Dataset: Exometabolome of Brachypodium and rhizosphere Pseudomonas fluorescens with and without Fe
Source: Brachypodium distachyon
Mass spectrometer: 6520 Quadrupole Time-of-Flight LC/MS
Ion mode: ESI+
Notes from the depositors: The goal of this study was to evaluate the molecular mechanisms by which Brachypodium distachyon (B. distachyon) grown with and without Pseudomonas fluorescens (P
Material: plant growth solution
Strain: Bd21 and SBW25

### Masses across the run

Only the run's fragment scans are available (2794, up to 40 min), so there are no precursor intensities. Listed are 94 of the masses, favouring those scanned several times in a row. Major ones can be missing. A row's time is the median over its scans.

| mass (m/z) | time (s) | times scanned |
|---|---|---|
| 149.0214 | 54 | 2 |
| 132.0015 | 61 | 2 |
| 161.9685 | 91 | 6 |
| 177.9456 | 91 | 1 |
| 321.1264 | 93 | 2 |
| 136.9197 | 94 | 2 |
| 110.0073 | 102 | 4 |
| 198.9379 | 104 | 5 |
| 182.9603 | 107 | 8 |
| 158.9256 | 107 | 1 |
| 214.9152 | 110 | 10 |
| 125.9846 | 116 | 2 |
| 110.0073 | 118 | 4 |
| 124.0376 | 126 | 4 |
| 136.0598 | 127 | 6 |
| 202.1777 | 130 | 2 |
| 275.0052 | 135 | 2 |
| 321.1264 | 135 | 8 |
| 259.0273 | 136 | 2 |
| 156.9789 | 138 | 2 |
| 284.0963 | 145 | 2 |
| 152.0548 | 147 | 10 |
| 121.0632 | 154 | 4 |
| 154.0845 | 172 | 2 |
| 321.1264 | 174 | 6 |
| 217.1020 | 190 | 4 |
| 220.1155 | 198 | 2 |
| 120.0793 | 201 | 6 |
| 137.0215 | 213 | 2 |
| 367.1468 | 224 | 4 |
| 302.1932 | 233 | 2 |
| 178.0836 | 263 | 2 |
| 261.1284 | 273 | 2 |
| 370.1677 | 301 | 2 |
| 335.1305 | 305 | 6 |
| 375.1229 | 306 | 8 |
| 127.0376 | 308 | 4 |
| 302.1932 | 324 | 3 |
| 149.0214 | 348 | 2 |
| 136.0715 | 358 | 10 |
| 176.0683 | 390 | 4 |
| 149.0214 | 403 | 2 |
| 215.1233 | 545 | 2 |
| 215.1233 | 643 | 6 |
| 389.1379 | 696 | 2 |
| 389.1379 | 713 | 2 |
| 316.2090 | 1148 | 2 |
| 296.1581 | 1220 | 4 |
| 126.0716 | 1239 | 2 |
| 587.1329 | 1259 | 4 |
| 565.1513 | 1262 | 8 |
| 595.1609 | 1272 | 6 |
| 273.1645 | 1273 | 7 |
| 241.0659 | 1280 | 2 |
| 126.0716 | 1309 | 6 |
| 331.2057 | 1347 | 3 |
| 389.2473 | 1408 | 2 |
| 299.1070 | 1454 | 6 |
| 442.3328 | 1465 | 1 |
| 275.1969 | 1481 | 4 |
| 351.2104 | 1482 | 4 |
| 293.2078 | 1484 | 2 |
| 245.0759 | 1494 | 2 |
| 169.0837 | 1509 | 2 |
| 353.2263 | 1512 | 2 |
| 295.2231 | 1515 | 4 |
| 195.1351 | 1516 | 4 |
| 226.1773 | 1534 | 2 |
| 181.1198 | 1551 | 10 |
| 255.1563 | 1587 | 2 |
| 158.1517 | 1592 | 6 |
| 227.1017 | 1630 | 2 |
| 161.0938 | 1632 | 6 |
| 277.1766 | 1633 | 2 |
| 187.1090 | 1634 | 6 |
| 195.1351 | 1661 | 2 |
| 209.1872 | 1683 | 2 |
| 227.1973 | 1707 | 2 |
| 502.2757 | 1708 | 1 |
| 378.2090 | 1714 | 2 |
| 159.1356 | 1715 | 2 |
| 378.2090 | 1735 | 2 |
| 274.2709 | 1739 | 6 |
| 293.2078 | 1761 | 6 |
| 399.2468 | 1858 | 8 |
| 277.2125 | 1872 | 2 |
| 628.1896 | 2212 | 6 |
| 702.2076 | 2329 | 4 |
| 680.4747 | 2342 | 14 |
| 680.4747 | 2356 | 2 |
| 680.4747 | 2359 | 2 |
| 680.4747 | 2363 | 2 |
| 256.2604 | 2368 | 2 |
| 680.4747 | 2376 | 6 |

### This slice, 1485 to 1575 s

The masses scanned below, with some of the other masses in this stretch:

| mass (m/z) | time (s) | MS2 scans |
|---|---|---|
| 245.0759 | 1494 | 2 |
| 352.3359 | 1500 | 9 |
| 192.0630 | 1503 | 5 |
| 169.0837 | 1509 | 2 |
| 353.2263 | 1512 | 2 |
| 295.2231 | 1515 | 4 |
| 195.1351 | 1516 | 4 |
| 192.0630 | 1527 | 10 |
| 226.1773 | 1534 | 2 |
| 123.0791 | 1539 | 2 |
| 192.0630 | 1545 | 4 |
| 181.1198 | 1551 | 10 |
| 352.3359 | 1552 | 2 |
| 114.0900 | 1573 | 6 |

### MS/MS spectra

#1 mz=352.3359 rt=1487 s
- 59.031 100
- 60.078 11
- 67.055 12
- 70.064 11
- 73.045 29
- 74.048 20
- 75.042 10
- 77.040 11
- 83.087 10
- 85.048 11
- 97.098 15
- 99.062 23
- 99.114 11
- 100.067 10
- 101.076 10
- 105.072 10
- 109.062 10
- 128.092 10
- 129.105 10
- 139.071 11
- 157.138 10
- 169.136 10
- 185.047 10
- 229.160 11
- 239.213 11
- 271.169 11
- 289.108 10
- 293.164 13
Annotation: Low-mass fragments fit 70.064 C4H8N+, 67.055 C5H7+.

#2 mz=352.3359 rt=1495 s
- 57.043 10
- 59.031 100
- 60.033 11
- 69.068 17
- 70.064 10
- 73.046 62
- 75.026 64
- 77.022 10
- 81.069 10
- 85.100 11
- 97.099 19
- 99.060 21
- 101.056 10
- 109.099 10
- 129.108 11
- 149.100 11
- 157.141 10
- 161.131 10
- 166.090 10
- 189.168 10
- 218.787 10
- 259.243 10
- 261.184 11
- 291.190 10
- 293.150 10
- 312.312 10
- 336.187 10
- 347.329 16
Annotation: Low-mass fragments fit 97.099 C7H13+, 85.100 C6H13+, 81.069 C6H9+, 70.064 C4H8N+, 69.068 C5H9+, 57.043 C2H5N2+.

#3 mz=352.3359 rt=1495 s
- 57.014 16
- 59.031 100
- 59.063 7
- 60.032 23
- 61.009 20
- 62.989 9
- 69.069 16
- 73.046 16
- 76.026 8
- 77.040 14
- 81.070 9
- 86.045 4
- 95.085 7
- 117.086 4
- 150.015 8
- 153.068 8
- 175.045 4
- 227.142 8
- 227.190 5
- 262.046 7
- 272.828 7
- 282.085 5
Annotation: Low-mass fragments fit 95.085 C7H11+, 81.070 C6H9+, 69.069 C5H9+.

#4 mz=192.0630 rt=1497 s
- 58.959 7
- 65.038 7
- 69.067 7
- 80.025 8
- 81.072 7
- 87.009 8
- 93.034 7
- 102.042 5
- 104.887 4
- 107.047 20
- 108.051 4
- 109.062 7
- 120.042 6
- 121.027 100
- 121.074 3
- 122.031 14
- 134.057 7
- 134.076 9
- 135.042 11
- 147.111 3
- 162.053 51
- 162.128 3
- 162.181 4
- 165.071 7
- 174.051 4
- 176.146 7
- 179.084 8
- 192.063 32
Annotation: Ion formula probably C10H10NO3+. This scan alone may not settle the call. Estimated probability 0.88.
Fragment ions: m/z 65.038 C5H5+ loss of C5H5NO3; m/z 93.034 C6H5O+ loss of C4H5NO2; m/z 107.047 C7H7O+ loss of C3H3NO2; m/z 121.027 C7H5O2+ loss of C3H5NO; m/z 162.053 C9H8NO2+ loss of CH2O; m/z 192.063 precursor

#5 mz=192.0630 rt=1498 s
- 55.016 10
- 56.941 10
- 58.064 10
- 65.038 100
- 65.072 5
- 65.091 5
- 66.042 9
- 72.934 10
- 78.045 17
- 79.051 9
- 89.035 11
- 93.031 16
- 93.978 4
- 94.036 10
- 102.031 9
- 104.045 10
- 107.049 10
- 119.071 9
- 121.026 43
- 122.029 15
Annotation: Ion formula probably C10H10NO3+. This scan alone may not settle the call. Estimated probability 0.74.
Fragment ions: m/z 55.016 C3H3O+ loss of C7H7NO2; m/z 65.038 C5H5+ loss of C5H5NO3; m/z 78.045 C6H6+•; m/z 107.049 C7H7O+ loss of C3H3NO2; m/z 121.026 C7H5O2+ loss of C3H5NO

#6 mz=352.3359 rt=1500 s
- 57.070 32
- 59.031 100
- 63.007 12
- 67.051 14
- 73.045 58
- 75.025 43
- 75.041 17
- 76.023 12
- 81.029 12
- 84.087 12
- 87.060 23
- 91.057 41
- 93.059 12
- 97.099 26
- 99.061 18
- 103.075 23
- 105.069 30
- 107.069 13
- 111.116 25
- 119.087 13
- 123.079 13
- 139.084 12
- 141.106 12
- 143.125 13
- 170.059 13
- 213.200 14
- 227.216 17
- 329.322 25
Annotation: Low-mass fragments fit 111.116 C8H15+, 107.069 C4H11O3+, 105.069 C8H9+, 103.075 C5H11O2+, 97.099 C7H13+, 57.070 C4H9+.

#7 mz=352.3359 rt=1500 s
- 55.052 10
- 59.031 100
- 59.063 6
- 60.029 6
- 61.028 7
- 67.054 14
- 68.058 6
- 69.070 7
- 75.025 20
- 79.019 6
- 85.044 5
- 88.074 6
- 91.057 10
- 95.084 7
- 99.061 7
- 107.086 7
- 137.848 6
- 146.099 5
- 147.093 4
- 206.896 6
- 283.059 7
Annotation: Low-mass fragments fit 95.084 C7H11+, 88.074 C4H10NO+, 69.070 C5H9+, 67.054 C5H7+, 61.028 C2H5O2+.

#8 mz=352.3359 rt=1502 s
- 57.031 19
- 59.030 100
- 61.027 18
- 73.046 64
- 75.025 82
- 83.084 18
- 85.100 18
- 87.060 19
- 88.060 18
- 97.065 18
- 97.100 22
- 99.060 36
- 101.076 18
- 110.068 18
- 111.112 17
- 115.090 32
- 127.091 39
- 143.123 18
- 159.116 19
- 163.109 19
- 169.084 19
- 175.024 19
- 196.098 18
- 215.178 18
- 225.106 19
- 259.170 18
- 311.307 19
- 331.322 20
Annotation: Low-mass fragments fit 97.100 C7H13+, 85.100 C6H13+, 83.084 C6H11+, 61.027 C2H5O2+.

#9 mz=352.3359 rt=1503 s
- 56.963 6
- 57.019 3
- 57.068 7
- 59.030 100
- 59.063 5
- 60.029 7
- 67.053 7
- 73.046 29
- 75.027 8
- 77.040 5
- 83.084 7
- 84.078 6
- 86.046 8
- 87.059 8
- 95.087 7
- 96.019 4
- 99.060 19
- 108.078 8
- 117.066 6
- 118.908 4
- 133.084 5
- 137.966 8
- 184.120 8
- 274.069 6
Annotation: Low-mass fragments fit 83.084 C6H11+, 57.068 C4H9+.

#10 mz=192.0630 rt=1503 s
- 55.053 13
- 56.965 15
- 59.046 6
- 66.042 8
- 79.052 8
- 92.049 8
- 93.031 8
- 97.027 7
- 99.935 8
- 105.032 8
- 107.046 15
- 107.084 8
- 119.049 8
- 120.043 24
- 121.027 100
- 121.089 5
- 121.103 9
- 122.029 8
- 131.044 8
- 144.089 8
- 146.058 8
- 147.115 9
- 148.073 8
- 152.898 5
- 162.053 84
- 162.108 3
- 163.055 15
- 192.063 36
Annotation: Ion formula probably C10H10NO3+. Estimated probability 0.59.
Fragment ions: m/z 55.053 C4H7+ loss of C6H3NO3; m/z 92.049 C6H6N+ loss of C4H4O3; m/z 97.027 C5H5O2+ loss of C5H5NO; m/z 119.049 C8H7O+ loss of C2H3NO2; m/z 120.043 C7H6NO+ loss of C3H4O2; m/z 121.027 C7H5O2+ loss of C3H5NO; m/z 146.058 C9H8NO+ loss of CH2O2; m/z 162.053 C9H8NO2+ loss of CH2O; m/z 192.063 precursor

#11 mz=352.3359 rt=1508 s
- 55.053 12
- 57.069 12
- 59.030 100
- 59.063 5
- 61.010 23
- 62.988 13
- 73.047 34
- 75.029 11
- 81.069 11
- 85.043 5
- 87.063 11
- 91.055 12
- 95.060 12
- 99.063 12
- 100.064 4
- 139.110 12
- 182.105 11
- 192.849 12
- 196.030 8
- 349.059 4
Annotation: Low-mass fragments fit 95.060 C5H7N2+, 81.069 C6H9+, 57.069 C4H9+, 55.053 C4H7+.

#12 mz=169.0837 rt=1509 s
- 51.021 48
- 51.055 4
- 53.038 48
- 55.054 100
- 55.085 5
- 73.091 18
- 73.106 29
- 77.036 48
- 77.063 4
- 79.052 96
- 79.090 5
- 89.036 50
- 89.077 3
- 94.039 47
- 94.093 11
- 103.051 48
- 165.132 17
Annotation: Ion formula probably C9H13O3+. This scan alone may not settle the call. Some main peaks are unassigned, so the spectrum may be mixed.

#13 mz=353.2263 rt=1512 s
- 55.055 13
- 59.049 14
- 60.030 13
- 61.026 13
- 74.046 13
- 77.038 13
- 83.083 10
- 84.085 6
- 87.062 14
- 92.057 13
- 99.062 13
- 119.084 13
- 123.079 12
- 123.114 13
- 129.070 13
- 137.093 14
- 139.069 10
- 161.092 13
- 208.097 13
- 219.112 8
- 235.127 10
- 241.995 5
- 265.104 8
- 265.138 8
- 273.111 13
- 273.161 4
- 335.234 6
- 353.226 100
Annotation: Low-mass fragments fit 119.084 C9H11+, 77.038 C6H5+, 59.049 C3H7O+, 55.055 C4H7+.

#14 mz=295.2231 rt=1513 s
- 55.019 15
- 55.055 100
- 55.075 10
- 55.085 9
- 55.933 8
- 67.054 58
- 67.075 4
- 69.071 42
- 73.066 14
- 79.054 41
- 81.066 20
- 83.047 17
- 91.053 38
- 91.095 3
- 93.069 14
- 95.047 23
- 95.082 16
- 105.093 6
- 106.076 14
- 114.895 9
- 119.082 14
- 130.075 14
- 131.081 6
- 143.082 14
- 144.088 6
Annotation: Composition C18H31O3+; not identified further. This scan alone may not settle the call. Estimated probability 0.95.
Fragment ions: m/z 55.055 C4H7+; m/z 67.054 C5H7+; m/z 79.054 C6H7+; m/z 91.053 C7H7+; m/z 93.069 C7H9+; m/z 106.076 C8H10+•

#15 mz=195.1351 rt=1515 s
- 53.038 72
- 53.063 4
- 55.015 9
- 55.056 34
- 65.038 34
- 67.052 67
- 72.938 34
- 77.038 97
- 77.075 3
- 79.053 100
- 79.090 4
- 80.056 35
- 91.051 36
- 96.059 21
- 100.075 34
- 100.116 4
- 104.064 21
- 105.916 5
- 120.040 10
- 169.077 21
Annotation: Ion formula probably C12H19O2+. This spectrum alone may not be enough to confirm it. Estimated probability 0.73.
Fragment ions: m/z 53.038 C4H5+ loss of C8H14O2; m/z 65.038 C5H5+ loss of C7H14O2; m/z 77.038 C6H5+ loss of C6H14O2; m/z 79.053 C6H7+ loss of C6H12O2

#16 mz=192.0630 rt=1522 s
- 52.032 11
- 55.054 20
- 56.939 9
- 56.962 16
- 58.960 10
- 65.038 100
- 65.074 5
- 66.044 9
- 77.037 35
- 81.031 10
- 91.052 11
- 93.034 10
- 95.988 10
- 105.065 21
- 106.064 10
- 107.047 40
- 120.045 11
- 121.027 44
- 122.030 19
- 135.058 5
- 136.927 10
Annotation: Ion formula probably C10H10NO3+. This scan alone may not settle the call. Estimated probability 0.69.
Fragment ions: m/z 55.054 C4H7+ loss of C6H3NO3; m/z 65.038 C5H5+ loss of C5H5NO3; m/z 77.037 C6H5+ loss of C4H5NO3; m/z 91.052 C7H7+ loss of C3H3NO3; m/z 106.064 C7H8N+ loss of C3H2O3; m/z 121.027 C7H5O2+ loss of C3H5NO

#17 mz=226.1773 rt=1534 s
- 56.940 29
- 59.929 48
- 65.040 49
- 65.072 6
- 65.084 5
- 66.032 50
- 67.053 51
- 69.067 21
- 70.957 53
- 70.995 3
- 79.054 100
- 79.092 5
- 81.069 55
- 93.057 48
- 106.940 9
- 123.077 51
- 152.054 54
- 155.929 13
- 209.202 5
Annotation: Ion formula probably C13H24NO2+. This scan alone may not settle the call. Some main peaks are unassigned, so the spectrum may be mixed.

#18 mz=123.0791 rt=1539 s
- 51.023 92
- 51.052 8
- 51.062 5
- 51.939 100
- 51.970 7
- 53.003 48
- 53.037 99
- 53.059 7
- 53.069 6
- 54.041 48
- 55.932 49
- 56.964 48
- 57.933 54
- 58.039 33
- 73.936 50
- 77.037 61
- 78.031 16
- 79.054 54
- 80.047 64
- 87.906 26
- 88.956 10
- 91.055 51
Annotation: C8H11O+; most likely C8H10O as [M+H]+. No structure assigned. Some main peaks are unassigned, so the spectrum may be mixed.

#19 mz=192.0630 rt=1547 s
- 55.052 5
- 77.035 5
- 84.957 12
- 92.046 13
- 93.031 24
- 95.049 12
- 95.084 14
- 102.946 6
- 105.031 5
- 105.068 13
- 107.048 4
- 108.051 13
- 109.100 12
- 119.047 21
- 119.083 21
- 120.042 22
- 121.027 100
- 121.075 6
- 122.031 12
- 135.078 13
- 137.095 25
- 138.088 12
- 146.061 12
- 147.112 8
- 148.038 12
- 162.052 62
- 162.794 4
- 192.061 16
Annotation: Ion formula probably C10H10NO3+. This scan alone may not settle the call.

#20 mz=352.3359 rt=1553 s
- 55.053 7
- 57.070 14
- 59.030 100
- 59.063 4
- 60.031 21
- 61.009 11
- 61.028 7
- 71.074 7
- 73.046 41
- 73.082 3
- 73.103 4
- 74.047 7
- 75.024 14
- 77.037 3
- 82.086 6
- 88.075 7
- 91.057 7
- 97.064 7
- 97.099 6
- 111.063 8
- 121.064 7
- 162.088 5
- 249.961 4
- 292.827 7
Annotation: Low-mass fragments fit 97.064 C6H9O+, 88.075 C4H10NO+, 61.028 C2H5O2+, 57.070 C4H9+, 55.053 C4H7+.

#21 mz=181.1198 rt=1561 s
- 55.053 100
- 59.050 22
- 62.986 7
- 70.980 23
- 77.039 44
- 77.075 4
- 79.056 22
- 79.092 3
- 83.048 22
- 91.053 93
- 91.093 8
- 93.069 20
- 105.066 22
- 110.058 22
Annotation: Ion formula probably C11H17O2+. Estimated probability 0.71.
Fragment ions: m/z 55.053 C4H7+ loss of C7H10O2; m/z 59.050 C3H7O+ loss of C8H10O; m/z 77.039 C6H5+ loss of C5H12O2; m/z 83.048 C5H7O+ loss of C6H10O; m/z 91.053 C7H7+ loss of C4H10O2; m/z 93.069 C7H9+ loss of C4H8O2

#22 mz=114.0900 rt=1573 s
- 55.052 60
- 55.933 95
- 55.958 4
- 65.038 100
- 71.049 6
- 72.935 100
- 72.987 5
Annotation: Composition C6H12NO+; not identified further. This scan alone may not settle the call. Some main peaks are unassigned, so the spectrum may be mixed.

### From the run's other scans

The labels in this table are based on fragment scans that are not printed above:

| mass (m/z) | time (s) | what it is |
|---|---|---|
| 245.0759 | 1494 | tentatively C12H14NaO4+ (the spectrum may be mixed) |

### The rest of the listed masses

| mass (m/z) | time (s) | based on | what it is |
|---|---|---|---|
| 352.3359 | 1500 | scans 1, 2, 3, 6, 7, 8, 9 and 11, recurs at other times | unknown (perhaps background, or a peak's tail) |
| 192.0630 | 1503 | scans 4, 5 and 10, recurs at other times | tentatively C10H10NO3+ (perhaps background, or a peak's tail) |
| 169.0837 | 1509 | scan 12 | tentatively C9H13O3+ (the spectrum may be mixed) |
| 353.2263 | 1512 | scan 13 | unknown |
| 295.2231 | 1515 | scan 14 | probably C18H31O3+ |
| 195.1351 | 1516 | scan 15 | tentatively C12H19O2+ |
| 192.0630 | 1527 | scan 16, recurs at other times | tentatively C10H10NO3+ (perhaps background, or a peak's tail) |
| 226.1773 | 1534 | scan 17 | tentatively C13H24NO2+ (the spectrum may be mixed) |
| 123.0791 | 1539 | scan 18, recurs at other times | probably C8H10O [M+H]+ (the spectrum may be mixed) (perhaps background, or a peak's tail) |
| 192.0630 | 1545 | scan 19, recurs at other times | tentatively C10H10NO3+ (perhaps background, or a peak's tail) |
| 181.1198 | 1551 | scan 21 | tentatively C11H17O2+ |
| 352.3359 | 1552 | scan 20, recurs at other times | unknown (perhaps background, or a peak's tail) |
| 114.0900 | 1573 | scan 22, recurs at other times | probably C6H12NO+ (the spectrum may be mixed) (perhaps background, or a peak's tail) |